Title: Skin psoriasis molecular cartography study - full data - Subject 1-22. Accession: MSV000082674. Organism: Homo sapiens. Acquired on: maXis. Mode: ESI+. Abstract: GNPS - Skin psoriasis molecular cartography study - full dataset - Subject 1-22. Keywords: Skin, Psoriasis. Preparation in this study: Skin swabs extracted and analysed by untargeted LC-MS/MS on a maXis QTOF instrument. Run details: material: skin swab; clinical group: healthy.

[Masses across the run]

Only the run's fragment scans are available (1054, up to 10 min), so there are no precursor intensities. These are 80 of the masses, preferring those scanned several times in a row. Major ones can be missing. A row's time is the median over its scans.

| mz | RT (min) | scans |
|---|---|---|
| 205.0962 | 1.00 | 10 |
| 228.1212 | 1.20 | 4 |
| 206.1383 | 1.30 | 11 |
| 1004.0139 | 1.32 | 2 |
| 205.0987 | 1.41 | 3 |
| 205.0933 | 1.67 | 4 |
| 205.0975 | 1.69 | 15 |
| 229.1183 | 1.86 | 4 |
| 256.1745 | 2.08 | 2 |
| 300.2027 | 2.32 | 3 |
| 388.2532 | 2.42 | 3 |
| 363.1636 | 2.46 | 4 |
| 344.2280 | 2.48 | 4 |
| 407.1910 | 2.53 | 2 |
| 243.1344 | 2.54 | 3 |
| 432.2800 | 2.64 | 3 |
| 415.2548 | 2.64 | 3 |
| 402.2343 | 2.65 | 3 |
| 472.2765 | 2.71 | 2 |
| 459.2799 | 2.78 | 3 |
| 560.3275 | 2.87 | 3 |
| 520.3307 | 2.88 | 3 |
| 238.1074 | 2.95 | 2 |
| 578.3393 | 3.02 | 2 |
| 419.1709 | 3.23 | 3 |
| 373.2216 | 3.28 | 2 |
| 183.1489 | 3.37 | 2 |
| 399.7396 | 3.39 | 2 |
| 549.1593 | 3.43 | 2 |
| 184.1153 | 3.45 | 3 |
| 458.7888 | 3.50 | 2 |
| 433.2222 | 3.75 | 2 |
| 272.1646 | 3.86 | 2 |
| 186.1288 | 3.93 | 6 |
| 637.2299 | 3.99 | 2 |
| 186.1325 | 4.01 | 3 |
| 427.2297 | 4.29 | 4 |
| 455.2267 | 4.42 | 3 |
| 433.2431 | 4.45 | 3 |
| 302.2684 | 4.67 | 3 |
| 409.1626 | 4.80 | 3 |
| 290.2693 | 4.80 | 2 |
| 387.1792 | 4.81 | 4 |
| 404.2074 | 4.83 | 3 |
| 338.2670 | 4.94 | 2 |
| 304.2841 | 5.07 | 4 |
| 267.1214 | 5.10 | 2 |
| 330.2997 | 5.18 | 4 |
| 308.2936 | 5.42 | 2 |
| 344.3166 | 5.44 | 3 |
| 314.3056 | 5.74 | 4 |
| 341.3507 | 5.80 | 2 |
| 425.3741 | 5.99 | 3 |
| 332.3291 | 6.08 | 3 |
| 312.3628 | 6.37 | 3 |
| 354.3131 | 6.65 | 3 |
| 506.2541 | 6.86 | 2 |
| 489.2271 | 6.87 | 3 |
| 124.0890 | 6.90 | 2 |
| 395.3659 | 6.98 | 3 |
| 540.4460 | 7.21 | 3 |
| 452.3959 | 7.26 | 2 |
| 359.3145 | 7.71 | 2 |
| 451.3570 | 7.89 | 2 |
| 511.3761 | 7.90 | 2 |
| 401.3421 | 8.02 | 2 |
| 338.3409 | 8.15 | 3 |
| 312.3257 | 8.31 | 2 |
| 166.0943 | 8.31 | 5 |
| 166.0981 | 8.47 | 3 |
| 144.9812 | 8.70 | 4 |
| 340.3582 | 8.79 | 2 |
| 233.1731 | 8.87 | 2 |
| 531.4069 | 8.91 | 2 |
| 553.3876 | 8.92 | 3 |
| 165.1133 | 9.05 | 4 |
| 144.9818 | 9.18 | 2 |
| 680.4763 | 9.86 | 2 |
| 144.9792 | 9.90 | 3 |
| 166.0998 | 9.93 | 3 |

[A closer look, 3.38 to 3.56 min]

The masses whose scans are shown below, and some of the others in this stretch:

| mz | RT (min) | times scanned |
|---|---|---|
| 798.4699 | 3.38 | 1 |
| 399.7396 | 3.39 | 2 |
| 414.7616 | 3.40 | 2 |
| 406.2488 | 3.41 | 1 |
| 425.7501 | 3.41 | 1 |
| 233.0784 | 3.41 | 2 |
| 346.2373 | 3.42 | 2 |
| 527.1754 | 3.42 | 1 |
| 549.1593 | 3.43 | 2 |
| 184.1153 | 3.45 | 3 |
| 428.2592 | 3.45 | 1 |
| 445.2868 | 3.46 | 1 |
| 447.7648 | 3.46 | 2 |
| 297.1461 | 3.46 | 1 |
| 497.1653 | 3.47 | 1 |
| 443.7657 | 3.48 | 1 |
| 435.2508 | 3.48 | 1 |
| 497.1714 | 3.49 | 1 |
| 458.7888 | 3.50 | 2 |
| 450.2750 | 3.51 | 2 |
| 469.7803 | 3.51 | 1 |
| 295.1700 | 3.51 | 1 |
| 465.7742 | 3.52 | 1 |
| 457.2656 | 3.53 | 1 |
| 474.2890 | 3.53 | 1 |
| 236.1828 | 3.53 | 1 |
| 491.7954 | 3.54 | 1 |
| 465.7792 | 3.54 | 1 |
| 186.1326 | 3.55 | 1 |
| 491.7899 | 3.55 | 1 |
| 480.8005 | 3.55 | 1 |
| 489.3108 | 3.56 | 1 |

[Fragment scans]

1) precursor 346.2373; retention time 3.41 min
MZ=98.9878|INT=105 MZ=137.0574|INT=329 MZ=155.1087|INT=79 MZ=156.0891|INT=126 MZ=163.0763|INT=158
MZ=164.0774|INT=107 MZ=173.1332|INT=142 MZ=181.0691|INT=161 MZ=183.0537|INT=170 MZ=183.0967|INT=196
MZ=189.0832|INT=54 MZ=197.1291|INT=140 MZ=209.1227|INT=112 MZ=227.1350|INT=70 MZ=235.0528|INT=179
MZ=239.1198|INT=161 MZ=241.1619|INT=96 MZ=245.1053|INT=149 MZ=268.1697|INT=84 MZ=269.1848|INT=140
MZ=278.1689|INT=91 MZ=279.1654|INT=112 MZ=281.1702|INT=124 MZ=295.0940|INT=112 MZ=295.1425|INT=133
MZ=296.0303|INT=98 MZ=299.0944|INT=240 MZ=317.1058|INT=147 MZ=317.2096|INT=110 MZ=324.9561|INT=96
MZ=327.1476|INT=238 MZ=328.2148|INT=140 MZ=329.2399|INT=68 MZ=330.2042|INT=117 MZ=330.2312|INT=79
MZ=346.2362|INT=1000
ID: Ion formula probably C21H32NO3+. Some main peaks are unassigned, so the spectrum may be mixed.

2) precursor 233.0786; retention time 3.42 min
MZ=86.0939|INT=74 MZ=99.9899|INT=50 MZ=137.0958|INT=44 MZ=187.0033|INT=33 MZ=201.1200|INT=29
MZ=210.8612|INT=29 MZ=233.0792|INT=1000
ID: The ion is C11H14NaO4+. This scan alone may not settle the call.

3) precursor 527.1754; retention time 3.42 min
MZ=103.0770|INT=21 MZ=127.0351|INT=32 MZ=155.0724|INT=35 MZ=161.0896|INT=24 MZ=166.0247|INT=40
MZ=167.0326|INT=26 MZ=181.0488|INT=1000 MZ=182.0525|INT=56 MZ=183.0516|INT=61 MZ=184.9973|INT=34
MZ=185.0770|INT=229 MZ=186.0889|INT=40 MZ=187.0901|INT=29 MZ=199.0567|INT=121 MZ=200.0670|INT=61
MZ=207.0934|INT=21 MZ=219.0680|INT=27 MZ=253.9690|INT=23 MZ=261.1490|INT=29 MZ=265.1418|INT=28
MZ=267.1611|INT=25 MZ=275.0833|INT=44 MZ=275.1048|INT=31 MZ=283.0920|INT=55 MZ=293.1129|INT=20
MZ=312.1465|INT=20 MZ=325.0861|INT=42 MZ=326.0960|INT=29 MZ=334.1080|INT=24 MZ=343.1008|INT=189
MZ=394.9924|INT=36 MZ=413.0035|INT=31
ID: Ion C24H31O13+, likely [M+H]+ of C24H30O13; structure open. This scan alone may not settle the call. Confidence 0.75.
Assigned peaks: 343.1008 C15H19O9+ | 181.0488 C9H9O4+
Candidates for C24H30O13 [M+H]+, with the chance of each: COc1cc(C(=O)OCC2OC(Oc3cc(OC)c(OC)c(OC)c3)C(O)C(O)C2O)cc(OC)c1O 16% | none of these 84%

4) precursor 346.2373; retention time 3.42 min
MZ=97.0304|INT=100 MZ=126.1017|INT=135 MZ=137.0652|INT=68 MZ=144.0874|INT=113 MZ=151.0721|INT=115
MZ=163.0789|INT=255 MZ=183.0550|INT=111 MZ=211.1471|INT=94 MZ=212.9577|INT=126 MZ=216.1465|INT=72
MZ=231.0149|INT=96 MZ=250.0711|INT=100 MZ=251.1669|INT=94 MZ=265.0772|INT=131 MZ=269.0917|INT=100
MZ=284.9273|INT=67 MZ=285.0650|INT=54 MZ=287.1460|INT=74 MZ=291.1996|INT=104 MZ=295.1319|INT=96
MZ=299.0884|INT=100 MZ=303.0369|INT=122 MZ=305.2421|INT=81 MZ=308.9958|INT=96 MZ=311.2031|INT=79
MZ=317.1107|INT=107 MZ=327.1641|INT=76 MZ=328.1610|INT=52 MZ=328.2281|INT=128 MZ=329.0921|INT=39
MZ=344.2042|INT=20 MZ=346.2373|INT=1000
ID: Ion formula probably C21H32NO3+.

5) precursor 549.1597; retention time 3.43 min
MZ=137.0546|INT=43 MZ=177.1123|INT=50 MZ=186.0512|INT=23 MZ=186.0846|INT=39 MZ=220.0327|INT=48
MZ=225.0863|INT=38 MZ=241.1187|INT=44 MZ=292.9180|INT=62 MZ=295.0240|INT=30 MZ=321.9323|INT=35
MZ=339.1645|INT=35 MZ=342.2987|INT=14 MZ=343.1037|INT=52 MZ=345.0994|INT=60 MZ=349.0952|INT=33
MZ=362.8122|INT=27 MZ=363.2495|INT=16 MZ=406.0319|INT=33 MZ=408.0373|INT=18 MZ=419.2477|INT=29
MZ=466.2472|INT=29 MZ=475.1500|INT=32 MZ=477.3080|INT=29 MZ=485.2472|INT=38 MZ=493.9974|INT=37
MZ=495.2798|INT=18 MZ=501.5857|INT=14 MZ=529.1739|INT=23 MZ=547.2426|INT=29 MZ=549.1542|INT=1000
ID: Elutes with scan 3, and the two masses fit one molecule, C24H30O13, as [M+H]+ there and [M+Na]+ here. That would make the ion C24H30NaO13+.

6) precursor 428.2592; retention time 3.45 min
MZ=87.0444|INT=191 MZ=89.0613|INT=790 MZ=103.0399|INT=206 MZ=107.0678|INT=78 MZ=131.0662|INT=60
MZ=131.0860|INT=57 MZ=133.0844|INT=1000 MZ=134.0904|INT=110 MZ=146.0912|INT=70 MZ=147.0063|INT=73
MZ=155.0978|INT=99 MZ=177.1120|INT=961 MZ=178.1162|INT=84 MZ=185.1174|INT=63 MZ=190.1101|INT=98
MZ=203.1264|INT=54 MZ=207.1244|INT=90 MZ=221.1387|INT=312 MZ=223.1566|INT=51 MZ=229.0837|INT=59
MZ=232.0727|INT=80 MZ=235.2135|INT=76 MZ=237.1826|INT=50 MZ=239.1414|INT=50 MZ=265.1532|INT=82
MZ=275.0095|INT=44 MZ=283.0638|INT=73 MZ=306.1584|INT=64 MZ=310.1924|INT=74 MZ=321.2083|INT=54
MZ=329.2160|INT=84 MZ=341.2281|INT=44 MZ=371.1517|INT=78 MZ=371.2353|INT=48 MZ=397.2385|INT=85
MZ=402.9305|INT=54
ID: By mass alone: 146.0912 C5H12N3O2+, 131.0860 C10H11+, 87.0444 C4H7O2+. No formula scored well. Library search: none.

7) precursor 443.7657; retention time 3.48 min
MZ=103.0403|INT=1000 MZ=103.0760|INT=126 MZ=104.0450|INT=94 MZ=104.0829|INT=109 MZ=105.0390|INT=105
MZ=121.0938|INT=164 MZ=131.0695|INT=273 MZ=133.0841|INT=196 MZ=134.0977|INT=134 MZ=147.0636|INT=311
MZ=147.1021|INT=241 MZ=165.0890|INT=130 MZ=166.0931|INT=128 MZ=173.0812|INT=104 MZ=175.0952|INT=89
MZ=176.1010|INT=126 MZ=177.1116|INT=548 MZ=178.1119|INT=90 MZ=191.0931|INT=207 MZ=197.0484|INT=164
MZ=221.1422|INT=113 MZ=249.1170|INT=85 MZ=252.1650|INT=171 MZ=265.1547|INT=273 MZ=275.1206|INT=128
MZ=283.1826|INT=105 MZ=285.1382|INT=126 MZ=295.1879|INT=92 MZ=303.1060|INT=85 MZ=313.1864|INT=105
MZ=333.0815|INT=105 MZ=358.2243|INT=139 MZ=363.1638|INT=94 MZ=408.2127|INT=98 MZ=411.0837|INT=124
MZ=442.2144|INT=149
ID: By mass alone: 147.1021 C7H15O3+, 104.0829 C3H10N3O+, 103.0760 C5H11O2+. No formula scored well. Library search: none.

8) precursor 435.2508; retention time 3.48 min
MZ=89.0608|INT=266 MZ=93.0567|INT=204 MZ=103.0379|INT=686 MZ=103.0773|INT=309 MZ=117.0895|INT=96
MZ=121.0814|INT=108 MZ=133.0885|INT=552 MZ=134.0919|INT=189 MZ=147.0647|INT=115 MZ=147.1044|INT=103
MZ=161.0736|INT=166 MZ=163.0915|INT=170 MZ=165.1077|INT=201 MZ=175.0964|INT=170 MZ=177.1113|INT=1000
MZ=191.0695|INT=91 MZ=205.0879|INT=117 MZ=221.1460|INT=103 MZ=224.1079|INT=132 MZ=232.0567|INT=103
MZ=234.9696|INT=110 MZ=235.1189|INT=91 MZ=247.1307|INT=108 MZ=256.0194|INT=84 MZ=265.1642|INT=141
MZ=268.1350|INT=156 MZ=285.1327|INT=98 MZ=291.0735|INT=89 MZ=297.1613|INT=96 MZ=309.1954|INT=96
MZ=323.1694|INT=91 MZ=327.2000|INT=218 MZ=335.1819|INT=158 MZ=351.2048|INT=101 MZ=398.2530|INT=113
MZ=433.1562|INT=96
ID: By mass alone: 103.0379 C4H7O3+, 89.0608 C4H9O2+. No formula scored well. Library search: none.

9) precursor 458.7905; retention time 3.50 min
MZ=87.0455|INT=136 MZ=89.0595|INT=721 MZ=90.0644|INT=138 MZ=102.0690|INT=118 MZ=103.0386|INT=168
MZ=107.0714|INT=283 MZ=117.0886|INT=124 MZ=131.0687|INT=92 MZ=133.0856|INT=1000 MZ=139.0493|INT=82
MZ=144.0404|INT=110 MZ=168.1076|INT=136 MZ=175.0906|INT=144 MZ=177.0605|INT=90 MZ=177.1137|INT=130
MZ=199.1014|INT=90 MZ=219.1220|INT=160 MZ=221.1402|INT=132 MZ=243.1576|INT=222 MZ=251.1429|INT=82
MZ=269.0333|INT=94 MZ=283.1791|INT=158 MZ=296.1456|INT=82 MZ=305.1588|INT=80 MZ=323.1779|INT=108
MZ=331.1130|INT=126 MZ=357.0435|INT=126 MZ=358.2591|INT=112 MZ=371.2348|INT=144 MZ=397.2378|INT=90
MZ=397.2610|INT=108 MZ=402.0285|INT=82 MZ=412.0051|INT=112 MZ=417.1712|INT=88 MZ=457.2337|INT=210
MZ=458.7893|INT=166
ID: By mass alone: 103.0386 C4H7O3+, 89.0595 C4H9O2+. No formula scored well. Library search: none.

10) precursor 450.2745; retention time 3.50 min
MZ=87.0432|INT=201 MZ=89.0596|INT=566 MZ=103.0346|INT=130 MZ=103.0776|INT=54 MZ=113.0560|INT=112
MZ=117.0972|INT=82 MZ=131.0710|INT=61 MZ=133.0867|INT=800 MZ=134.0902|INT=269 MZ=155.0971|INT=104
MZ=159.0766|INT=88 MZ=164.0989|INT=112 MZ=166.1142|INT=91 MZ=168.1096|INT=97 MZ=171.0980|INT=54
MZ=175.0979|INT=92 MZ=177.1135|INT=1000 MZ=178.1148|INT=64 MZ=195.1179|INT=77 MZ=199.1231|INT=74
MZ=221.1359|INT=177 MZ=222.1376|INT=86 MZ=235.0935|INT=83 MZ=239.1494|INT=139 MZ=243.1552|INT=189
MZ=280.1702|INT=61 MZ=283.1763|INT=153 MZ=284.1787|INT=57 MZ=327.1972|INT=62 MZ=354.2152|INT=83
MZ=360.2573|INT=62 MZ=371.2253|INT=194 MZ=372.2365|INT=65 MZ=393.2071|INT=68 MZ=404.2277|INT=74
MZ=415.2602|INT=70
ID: By mass alone: 89.0596 C4H9O2+, 87.0432 C4H7O2+. No formula scored well. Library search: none.

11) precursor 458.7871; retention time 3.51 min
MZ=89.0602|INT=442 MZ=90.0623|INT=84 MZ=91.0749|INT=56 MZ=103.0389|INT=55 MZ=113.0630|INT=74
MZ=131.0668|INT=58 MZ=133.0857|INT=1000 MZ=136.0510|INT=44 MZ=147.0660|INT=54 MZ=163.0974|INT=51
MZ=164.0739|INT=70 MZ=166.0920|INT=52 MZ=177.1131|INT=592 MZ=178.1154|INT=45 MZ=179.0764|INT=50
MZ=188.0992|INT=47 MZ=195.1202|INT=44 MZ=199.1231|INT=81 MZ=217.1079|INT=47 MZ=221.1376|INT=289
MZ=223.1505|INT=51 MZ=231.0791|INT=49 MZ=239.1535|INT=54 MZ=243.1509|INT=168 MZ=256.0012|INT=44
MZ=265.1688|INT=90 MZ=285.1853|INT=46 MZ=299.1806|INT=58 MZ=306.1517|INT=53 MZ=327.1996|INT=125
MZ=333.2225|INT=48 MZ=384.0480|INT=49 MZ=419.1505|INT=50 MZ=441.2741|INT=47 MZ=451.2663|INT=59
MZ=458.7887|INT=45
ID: By mass alone: 103.0389 C4H7O3+, 91.0749 C4H11O2+, 89.0602 C4H9O2+. No formula scored well. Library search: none.

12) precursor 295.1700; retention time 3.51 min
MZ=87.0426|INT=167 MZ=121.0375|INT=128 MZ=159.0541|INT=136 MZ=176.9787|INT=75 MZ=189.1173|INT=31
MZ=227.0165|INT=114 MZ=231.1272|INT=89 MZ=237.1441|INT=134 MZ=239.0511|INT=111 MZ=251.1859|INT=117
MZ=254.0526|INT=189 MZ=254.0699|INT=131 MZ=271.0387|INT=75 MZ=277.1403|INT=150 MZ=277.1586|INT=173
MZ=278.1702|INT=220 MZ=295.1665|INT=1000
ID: Ion formula probably C20H23O2+. Possibly formed in the source.

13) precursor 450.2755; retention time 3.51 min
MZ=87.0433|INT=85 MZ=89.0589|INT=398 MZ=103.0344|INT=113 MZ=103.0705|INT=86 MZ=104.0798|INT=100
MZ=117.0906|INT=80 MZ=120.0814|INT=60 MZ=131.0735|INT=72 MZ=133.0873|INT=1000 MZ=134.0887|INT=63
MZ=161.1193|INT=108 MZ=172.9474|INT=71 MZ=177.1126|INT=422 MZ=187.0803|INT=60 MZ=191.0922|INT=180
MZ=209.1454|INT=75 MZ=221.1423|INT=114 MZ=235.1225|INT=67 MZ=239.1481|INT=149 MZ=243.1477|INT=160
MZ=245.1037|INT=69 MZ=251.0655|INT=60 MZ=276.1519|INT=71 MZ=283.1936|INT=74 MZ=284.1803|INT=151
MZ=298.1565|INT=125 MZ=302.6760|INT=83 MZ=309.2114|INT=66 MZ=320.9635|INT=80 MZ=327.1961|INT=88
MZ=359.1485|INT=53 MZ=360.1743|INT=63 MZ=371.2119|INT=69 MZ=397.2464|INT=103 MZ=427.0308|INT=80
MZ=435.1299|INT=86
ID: By mass alone: 120.0814 C8H10N+, 89.0589 C4H9O2+, 87.0433 C4H7O2+. No formula scored well. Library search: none.

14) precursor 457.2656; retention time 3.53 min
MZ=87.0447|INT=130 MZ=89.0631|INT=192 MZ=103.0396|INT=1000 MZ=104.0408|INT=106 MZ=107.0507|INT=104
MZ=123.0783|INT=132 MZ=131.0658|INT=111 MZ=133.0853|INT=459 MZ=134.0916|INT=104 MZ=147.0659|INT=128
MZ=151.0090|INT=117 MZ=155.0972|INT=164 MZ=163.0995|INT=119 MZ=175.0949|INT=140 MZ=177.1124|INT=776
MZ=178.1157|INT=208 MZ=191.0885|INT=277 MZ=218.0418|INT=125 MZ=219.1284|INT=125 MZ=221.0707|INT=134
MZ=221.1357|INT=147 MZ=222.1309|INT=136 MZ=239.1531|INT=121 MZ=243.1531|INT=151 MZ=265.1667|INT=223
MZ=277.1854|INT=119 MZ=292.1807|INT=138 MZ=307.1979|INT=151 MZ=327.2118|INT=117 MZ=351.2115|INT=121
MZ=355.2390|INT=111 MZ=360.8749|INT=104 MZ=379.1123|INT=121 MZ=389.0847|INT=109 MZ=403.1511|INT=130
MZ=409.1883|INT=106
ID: Ion formula probably C20H41O11+. Some main peaks are unassigned, so the spectrum may be mixed.

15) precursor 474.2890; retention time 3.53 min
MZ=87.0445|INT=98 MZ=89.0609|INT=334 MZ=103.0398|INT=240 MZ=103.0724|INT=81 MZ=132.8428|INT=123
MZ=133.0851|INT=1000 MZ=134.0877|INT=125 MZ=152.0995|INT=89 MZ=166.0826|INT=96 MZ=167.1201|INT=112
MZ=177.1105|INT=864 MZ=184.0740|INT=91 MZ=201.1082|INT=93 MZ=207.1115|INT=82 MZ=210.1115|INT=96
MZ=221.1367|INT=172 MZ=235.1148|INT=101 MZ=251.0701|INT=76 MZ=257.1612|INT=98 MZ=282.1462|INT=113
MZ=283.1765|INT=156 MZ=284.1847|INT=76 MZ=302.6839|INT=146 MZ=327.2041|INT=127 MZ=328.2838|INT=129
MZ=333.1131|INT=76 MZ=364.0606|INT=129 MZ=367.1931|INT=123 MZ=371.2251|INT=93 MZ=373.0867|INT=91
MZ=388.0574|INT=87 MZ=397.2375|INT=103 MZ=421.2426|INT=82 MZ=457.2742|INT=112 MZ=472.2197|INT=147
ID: Ion formula probably C20H44NO11+. This ion alone may not settle the call.

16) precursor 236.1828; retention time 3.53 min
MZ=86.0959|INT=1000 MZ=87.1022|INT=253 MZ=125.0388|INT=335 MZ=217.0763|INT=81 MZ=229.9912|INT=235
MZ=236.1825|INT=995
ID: Ion C14H23N2O+, likely [M+H]+ of C14H22N2O; structure open. The selected precursor is its M+1 isotope peak. Confidence 0.91.

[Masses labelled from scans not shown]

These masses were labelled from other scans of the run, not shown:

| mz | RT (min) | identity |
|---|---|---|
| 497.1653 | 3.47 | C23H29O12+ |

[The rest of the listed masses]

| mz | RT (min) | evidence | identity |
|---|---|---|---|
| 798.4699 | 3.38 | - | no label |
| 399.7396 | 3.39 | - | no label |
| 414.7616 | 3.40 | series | probably a PEG-type polymer or detergent, one of a series with steps of C2H4O |
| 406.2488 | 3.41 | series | probably a PEG-type polymer or detergent, one of a series with steps of C2H4O |
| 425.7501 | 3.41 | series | probably a PEG-type polymer or detergent, one of a series with steps of C2H4O |
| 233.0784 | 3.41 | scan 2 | probably C11H14NaO4+ |
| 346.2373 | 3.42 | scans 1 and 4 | tentatively C21H32NO3+ (the spectrum may be mixed) |
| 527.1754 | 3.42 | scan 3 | probably C24H30O13 [M+H]+ |
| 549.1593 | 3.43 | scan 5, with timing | probably [M+Na]+ of the molecule that gives 527.1754 (C24H30O13) |
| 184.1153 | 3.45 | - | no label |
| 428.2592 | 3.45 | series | probably a PEG-type polymer or detergent, one of a series with steps of C2H4O |
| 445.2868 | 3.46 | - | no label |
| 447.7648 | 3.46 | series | probably a PEG-type polymer or detergent, one of a series with steps of C2H4O |
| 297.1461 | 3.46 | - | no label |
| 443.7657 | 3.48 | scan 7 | no label |
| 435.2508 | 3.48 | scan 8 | no label |
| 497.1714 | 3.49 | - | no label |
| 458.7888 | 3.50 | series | probably a PEG-type polymer or detergent, one of a series with steps of C2H4O |
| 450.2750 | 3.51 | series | probably a PEG-type polymer or detergent, one of a series with steps of C2H4O |
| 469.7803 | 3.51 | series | probably a PEG-type polymer or detergent, one of a series with steps of C2H4O |
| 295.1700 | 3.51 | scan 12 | tentatively C20H23O2+ |
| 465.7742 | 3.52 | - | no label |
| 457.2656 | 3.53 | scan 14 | tentatively C20H41O11+ (the spectrum may be mixed) |
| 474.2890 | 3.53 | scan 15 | tentatively C20H44NO11+ |
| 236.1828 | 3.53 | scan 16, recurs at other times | perhaps an isotope peak of C14H23N2O+ (perhaps background, or a peak's tail) |
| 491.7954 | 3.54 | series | probably a PEG-type polymer or detergent, one of a series with steps of C2H4O |
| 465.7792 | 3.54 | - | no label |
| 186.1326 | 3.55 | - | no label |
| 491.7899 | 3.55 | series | probably a PEG-type polymer or detergent, one of a series with steps of C2H4O |
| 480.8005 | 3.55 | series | probably a PEG-type polymer or detergent, one of a series with steps of C2H4O |
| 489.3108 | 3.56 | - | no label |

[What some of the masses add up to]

- At 3.42 min, 2 masses probably come from one molecule, C24H30O13: 527.1754 [M+H]+ and 549.1593 [M+Na]+.